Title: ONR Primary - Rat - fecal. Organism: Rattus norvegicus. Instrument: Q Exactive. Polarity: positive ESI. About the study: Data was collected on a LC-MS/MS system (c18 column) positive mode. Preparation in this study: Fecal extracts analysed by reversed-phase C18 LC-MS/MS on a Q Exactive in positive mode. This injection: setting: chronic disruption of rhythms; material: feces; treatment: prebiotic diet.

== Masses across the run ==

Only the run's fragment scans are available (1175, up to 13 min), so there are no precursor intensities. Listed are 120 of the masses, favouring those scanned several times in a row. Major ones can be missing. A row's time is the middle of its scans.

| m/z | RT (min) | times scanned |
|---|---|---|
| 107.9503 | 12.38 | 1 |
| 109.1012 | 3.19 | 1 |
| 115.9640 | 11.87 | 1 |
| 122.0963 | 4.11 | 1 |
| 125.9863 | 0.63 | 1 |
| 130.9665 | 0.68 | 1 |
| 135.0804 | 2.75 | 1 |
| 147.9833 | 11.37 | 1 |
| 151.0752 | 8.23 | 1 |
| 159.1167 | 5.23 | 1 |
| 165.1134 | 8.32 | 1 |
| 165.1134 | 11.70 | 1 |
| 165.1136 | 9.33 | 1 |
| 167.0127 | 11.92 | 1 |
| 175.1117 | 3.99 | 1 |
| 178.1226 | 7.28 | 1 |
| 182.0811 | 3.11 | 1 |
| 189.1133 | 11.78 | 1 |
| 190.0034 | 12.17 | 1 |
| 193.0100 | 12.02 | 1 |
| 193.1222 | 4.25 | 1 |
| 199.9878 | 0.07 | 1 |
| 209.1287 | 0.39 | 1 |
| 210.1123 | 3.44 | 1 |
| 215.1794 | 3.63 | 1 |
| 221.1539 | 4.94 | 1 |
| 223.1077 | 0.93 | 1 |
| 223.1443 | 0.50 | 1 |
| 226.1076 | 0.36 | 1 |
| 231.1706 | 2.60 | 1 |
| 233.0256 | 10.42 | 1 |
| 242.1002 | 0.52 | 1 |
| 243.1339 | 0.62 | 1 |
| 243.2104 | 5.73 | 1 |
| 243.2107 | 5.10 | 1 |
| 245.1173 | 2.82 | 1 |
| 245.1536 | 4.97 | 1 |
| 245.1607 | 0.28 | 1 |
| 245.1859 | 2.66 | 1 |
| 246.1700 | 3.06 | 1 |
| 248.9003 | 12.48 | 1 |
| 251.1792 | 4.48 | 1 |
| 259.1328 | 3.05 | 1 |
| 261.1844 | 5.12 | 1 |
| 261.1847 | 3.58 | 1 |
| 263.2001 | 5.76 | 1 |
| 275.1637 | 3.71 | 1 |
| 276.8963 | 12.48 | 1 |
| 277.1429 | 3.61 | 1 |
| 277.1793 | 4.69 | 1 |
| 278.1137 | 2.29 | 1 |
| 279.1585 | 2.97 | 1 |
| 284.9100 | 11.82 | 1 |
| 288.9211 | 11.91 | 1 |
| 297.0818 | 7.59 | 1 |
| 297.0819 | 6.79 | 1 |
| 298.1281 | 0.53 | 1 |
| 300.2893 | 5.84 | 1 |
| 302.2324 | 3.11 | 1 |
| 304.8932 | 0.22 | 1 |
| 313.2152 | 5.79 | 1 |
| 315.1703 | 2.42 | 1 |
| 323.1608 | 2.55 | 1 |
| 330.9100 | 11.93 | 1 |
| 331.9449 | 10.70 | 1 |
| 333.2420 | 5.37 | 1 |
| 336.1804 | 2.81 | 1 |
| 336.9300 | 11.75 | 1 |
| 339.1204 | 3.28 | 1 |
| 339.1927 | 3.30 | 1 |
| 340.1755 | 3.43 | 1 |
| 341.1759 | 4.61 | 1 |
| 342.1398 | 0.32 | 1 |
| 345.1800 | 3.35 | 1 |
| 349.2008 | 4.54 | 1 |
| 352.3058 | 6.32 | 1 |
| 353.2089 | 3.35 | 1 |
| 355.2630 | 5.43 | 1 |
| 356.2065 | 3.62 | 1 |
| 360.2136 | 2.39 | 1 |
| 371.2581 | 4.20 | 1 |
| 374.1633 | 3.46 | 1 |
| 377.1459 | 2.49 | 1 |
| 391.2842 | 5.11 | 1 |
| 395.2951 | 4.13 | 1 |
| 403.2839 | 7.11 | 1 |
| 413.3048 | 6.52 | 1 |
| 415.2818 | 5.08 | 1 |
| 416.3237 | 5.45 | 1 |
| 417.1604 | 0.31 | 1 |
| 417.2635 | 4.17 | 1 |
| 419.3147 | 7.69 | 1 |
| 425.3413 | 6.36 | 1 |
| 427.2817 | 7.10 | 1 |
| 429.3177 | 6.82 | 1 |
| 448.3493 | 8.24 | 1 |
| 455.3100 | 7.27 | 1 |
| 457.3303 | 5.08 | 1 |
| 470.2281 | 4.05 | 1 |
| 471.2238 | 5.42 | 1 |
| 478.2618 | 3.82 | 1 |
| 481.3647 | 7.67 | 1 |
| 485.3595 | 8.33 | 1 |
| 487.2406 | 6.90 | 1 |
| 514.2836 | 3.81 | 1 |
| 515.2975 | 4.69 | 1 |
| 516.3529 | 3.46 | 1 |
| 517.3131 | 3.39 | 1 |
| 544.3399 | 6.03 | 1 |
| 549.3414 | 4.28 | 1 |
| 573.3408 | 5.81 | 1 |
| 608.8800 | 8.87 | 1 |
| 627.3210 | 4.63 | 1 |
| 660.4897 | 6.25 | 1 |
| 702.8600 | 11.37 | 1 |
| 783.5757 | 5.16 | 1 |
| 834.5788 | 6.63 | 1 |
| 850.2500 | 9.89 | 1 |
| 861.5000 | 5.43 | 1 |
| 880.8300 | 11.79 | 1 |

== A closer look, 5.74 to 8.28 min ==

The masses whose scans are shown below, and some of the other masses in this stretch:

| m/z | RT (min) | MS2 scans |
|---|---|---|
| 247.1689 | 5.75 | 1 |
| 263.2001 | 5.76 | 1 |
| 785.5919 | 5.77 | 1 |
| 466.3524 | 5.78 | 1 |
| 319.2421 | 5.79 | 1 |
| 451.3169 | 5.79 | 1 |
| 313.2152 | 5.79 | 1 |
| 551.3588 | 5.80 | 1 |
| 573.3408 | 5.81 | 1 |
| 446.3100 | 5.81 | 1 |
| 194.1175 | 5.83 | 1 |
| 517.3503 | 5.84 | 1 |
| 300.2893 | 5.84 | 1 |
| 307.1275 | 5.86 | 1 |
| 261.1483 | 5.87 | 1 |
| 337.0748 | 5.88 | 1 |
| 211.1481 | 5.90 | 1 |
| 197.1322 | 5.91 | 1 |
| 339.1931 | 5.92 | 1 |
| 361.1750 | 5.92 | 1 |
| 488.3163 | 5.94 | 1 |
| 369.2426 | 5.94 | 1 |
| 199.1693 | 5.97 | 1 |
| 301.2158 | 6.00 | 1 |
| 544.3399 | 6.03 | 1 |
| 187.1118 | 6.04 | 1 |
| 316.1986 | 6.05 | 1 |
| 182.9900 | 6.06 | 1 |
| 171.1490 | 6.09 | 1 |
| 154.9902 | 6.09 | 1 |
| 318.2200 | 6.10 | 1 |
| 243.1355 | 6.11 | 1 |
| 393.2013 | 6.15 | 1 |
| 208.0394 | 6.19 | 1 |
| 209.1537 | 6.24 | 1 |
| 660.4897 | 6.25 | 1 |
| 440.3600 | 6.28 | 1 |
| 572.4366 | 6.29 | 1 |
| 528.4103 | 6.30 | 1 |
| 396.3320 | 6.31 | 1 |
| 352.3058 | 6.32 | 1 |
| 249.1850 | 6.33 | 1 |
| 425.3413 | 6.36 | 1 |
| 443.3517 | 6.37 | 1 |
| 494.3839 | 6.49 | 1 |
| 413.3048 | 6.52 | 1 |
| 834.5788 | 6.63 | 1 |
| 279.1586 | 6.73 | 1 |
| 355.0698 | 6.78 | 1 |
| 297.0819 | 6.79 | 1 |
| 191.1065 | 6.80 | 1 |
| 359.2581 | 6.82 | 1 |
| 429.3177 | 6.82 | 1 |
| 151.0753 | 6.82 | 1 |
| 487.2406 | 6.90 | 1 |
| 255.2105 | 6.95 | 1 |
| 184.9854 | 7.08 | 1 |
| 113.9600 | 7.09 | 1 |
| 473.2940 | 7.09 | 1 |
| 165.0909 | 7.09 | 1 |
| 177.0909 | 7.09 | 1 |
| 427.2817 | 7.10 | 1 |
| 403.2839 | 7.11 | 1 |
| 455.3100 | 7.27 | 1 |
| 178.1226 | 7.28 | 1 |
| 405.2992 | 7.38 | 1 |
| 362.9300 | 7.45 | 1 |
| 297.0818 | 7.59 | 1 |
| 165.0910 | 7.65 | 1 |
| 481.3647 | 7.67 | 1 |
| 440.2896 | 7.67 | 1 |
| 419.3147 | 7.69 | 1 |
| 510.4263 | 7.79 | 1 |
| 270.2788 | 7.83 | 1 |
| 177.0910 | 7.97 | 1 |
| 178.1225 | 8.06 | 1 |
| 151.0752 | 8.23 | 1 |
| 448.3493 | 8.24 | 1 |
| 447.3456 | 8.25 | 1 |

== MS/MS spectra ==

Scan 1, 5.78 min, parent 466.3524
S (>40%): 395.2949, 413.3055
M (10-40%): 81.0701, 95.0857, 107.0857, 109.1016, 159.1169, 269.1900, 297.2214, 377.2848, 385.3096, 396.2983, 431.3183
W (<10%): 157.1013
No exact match. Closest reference: trihydroxycholestanoic acid, CC(CCCC(C)C1CCC2C3C(O)CC4CC(O)CCC4(C)C3CC(O)C12C)C(=O)O ([M+NH4]+ 468.3684), shifted by -2.0157 (-H2). That gives C27H44O5 ([M+NH4]+). The link is tentative.

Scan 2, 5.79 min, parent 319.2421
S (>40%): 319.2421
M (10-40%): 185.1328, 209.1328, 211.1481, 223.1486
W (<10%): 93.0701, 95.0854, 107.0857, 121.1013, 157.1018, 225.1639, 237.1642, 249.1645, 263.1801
Tentative composition C24H31+.

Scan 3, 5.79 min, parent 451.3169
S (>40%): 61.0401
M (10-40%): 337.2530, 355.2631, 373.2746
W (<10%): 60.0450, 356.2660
Ion C25H43N2O5+, likely [M+H]+ of C25H42N2O5; structure open. A better scan would help confirm this.
Ranked candidates for C25H42N2O5 [M+H]+: CC(CCC(=O)O)C1CCC2C3C(O)CC4CC(NC(N)=O)CCC4(C)C3CC(O)C12C (in silico) 0.12; none of these 0.88

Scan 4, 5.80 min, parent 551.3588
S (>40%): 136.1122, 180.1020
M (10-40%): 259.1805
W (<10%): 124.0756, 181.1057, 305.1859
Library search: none. Formula candidates: C32H47N4O4+, score 0.10. Fragments with one fitting formula: 136.1122 C9H14N+.

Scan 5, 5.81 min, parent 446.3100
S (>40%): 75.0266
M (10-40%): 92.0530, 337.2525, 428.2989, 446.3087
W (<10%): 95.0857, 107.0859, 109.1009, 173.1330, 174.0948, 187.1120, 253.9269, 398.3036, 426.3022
Tentative composition C27H44NO2S+.
Ranked candidates for C27H45NO3S [M+H-H2O]+: CSCCNC(=O)CCC(C)C1CCC2C3C(=O)CC4CC(O)CCC4(C)C3CCC12C (in silico) 0.14; none of these 0.86

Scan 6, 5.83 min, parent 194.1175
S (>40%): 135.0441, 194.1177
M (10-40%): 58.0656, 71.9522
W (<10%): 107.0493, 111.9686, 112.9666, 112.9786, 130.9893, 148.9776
Ion C11H16NO2+, likely [M]+ of C11H16NO2; structure open.
Ranked candidates for C11H16NO2 [M]+: (4-carboxyphenyl)methyl-trimethylazanium, C[N+](C)(C)Cc1ccc(C(=O)O)cc1 0.48; (3-carboxyphenyl)methyl-trimethylazanium, C[N+](C)(C)Cc1cccc(C(=O)O)c1 0.03; none of these 0.49

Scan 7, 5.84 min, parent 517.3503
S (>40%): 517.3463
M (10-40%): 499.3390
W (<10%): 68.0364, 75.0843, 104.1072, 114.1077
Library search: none. Formula candidates: C26H49N2O8+, score 0.12. Neutral losses: H2O to 499.3390. Fragments with one fitting formula: 104.1072 C5H14NO+. Often a marker: 104.1072 (choline); isomers are possible.

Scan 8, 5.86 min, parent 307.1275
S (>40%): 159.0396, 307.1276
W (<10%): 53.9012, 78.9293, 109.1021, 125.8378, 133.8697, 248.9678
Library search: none. Formula candidates: C15H19N2O5+, score 0.12.

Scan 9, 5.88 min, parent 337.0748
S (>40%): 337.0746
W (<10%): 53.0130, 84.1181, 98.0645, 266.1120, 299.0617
Reads as siloxane background ion. A better scan would help confirm this.

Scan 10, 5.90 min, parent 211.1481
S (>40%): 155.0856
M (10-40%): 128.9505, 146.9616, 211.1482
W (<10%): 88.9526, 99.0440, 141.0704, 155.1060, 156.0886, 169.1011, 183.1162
The ion is C16H19+. A better scan would help confirm this.

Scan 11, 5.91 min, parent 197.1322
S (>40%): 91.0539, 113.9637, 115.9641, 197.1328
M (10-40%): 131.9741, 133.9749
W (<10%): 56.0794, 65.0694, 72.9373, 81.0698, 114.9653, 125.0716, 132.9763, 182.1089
Tentative composition C15H17+. A better scan would help confirm this. Much of the strong signal is not assigned to this ion.

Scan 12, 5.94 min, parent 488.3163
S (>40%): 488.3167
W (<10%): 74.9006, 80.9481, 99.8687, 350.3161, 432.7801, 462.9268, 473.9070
Tentative composition C27H47NNaO3S+. Another ion of the same compound would help confirm this.

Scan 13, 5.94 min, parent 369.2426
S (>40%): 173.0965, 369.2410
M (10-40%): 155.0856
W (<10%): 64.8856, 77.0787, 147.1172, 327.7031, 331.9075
Tentative composition C24H33O3+.
Ranked candidates for C24H32O3 [M+H]+: COC(=O)CC1C(C)(C)CCCC1(C)C1=C(C)C(c2ccccc2)CC1=O 0.09; (2-hydroxy-2-phenylethyl) 2,4,6-tri(propan-2-yl)benzoate, CC(C)c1cc(C(C)C)c(C(=O)OCC(O)c2ccccc2)c(C(C)C)c1 0.04; CCC1CC2C3CCC4=CC(=O)C=CC4(C)C3=CCC2(C)C1(C)C(=O)CO 0.04; CCC(C)C=CC=CC(=O)OC1C=CC2=CC(=O)C(=C(C)C)CC2(C)C1C 0.04; none of these 0.79

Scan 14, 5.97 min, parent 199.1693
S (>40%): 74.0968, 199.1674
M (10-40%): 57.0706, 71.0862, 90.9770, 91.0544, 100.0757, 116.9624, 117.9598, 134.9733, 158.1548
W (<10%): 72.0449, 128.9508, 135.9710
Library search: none. Formula: undetermined. Fragments with one fitting formula: 158.1548 C9H20NO+, 71.0862 C5H11+, 57.0706 C4H9+.

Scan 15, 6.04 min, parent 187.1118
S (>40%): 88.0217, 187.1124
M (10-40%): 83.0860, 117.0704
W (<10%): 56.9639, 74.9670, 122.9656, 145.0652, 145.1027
Tentative composition C13H15O+. A better scan would help confirm this.

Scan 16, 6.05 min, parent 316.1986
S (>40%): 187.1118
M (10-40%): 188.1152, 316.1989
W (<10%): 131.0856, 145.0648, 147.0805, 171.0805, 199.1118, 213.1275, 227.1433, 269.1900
Tentatively CC(C)c1ccc2c(c1)C(=O)CC1C(C)(C(=O)O)CCCC21C or a related isomer (C20H26O3, [M+H]+). What was isolated is the M+1 isotope of that ion.

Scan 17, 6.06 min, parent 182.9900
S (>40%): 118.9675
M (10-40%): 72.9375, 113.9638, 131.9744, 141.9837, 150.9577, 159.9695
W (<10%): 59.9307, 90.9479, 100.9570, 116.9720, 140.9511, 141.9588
Reads as inorganic or metal-containing ion.

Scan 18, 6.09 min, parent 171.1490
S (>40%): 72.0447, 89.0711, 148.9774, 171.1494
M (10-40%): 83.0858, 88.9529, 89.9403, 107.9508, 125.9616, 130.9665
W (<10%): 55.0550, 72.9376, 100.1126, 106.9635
[M+H]+ of C9H18N2O; best candidate, uncertain: 3-Cyclohexyl-1,1-dimethylurea, CN(C)C(=O)NC1CCCCC1.
Ranked candidates for C9H18N2O [M+H]+: 3-Cyclohexyl-1,1-dimethylurea, CN(C)C(=O)NC1CCCCC1 0.59; none of these 0.41

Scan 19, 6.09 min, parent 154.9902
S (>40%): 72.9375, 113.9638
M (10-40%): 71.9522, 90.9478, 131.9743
Reads as inorganic or metal-containing ion.

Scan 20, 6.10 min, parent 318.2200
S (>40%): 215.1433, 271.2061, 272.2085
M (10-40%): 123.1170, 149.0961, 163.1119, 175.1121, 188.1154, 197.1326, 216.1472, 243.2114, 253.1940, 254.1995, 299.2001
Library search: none. Formula: undetermined. Fragments with one fitting formula: 123.1170 C9H15+.

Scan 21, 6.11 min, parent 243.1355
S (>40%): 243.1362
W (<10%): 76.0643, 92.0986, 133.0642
Tentative composition C14H20NaO2+.

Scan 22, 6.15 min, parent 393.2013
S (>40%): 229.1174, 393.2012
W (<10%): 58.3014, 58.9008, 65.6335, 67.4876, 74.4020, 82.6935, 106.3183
Tentative composition C20H29N2O6+. A better scan would help confirm this.

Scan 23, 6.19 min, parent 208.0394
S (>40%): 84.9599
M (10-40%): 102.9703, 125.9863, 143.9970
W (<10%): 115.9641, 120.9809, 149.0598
Reads as calcium adduct ion (CaC7H10N3O2+).

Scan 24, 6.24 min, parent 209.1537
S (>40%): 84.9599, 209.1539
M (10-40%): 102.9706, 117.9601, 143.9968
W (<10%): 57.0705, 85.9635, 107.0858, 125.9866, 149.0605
The ion is C13H21O2+. A better scan would help confirm this. Much of the strong signal is not assigned to this ion.

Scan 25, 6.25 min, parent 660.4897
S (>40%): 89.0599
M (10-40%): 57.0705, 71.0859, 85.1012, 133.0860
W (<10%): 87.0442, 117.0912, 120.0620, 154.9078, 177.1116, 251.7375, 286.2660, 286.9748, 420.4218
Tentatively CCCCCCCCCCOCCOCCOCCOCCOCCOCCOCCOCCOCCOCCOCCO or a related isomer (C32H66O12, [M+NH4]+). Class: Organooxygen compounds.

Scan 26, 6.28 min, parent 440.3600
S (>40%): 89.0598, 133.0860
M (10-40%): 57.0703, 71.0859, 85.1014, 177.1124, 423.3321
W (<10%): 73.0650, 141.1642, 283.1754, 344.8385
Tentatively CCCCCCCCCCOCCOCCOCCOCCOCCOCCO or a related isomer (C22H46O7, [M+NH4]+). Class: Organooxygen compounds.

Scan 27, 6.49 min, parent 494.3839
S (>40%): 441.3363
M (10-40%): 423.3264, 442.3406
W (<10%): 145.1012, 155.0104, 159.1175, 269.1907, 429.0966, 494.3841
Ion C29H52NO5+, likely [M+NH4]+ of C29H48O5; structure open. Class: Steroids and steroid derivatives.

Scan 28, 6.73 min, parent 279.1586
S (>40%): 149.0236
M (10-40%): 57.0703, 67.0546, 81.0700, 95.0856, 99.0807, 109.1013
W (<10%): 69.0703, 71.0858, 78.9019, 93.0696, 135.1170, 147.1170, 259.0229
[M+H]+ of C16H22O4. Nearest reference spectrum Dibutyl phthalate, CCCCOC(=O)c1ccccc1C(=O)OCCCC; the fit is partial, so an isomer is as likely. (Benzene and substituted derivatives)

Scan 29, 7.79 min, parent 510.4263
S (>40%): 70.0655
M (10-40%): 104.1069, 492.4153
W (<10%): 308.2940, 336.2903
Ion C29H56N3O4+, likely [M+H]+ of C29H55N3O4; structure open.

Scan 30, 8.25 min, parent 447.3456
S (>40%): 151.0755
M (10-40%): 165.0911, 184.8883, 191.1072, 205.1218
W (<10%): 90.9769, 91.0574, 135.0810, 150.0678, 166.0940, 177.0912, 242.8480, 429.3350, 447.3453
Ion C28H47O4+, likely [M+H]+ of C28H46O4; structure open. Class: Prenol lipids.
Ranked candidates for C28H46O4 [M+H]+: 13'-Carboxy-gamma-tocopherol, Cc1c(O)cc2c(c1C)OC(C)(CCCC(C)CCCC(C)CCCC(C)C(=O)O)CC2 0.35; COc1cc(C)c2c(c1)CCC(C)(CCCC(C)CCCC(C)CCCC(C)C(=O)O)O2 0.06; CC1=C(C)C(=O)C(CCC(C)CCCC(C)CCCC(C)CCCC(C)C(=O)O)=CC1=O 0.06; none of these 0.53

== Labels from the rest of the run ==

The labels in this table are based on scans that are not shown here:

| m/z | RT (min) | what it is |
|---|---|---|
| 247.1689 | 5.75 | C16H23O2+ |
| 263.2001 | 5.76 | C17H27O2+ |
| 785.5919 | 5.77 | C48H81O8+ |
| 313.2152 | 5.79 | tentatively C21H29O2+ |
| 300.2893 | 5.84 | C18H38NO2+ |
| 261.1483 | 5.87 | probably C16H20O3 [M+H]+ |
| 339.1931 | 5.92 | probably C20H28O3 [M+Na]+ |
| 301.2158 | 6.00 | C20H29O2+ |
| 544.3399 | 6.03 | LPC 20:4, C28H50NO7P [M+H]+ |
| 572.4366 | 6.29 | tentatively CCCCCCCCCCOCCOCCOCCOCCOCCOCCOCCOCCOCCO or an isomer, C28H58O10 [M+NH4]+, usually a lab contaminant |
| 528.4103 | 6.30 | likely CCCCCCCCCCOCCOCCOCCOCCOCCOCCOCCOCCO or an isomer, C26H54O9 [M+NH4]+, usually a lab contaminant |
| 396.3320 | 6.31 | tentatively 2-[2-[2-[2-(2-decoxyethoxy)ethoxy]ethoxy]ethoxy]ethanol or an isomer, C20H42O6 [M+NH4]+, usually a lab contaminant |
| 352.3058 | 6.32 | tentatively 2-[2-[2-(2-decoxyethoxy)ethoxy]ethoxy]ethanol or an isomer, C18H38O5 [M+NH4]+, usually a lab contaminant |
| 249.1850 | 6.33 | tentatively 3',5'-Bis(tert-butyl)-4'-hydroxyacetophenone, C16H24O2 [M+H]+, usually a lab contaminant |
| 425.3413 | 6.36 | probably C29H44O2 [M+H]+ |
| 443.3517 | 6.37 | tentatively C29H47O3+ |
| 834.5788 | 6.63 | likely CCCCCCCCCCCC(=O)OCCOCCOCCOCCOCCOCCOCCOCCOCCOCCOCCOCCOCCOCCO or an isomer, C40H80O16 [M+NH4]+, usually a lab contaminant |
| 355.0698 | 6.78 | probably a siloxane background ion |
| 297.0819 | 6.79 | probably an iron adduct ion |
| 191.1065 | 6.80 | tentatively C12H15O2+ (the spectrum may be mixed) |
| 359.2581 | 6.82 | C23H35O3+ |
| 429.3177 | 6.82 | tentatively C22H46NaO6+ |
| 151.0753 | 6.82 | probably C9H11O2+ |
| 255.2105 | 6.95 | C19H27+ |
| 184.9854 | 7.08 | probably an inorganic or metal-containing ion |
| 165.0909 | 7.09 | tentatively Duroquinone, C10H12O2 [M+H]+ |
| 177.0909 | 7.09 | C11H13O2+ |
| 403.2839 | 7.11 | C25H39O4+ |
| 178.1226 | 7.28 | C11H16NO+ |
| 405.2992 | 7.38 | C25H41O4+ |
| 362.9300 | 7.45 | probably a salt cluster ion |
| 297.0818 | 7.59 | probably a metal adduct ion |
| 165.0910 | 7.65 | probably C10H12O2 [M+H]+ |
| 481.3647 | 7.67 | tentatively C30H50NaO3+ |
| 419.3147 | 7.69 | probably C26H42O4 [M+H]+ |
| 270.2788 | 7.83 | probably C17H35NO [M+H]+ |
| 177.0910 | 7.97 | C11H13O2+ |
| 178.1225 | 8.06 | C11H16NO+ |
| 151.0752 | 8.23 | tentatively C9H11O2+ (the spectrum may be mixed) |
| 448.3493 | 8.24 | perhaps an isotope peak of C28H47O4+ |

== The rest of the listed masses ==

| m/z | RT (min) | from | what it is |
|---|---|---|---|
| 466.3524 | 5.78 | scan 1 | probably C27H44O5 [M+NH4]+ |
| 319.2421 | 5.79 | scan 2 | tentatively C24H31+ |
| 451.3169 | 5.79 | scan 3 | probably C25H42N2O5 [M+H]+ |
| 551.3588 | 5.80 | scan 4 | unknown |
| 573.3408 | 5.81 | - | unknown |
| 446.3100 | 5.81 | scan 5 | tentatively C27H44NO2S+ |
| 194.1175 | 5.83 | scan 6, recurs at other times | probably C11H16NO2 [M]+ (perhaps background, or a peak's tail) |
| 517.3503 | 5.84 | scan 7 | unknown |
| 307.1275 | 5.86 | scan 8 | unknown |
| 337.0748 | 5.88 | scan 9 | probably a siloxane background ion |
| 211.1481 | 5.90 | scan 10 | probably C16H19+ |
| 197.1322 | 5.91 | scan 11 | tentatively C15H17+ (the spectrum may be mixed) |
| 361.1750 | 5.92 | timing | probably [M+2Na-H]+ of the molecule that gives 339.1931 (C20H28O3) |
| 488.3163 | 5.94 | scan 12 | tentatively C27H47NNaO3S+ |
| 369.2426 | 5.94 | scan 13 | tentatively C24H33O3+ |
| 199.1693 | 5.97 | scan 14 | unknown |
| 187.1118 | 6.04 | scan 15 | tentatively C13H15O+ |
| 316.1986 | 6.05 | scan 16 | perhaps an isotope peak of C20H27O3+ |
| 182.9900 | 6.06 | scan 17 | probably an inorganic or metal-containing ion |
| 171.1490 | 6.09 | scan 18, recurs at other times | tentatively 3-Cyclohexyl-1,1-dimethylurea, C9H18N2O [M+H]+ (perhaps background, or a peak's tail) |
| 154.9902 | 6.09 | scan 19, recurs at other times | probably an inorganic or metal-containing ion (perhaps background, or a peak's tail) |
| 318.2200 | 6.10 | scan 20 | unknown |
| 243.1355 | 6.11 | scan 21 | tentatively C14H20NaO2+ |
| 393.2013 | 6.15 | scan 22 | tentatively C20H29N2O6+ |
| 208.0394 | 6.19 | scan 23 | probably a calcium adduct ion |
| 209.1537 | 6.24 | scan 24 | probably C13H21O2+ (the spectrum may be mixed) |
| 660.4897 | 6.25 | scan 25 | tentatively CCCCCCCCCCOCCOCCOCCOCCOCCOCCOCCOCCOCCOCCOCCO or an isomer, C32H66O12 [M+NH4]+, usually a lab contaminant |
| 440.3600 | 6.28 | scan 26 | tentatively CCCCCCCCCCOCCOCCOCCOCCOCCOCCO or an isomer, C22H46O7 [M+NH4]+, usually a lab contaminant |
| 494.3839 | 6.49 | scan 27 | probably C29H48O5 [M+NH4]+ |
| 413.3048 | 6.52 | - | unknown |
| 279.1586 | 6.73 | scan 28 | tentatively Dibutyl phthalate or an isomer, C16H22O4 [M+H]+, usually a lab contaminant |
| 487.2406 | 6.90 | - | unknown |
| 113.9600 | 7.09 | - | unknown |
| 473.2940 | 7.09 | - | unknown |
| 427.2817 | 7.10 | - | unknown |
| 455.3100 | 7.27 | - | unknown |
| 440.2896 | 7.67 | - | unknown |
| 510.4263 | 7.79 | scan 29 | probably C29H55N3O4 [M+H]+ |
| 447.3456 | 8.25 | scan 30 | probably C28H46O4 [M+H]+ |

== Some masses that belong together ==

- At 5.92 min, 2 masses probably come from one molecule, C20H28O3: 339.1931 [M+Na]+ and 361.1750 [M+2Na-H]+.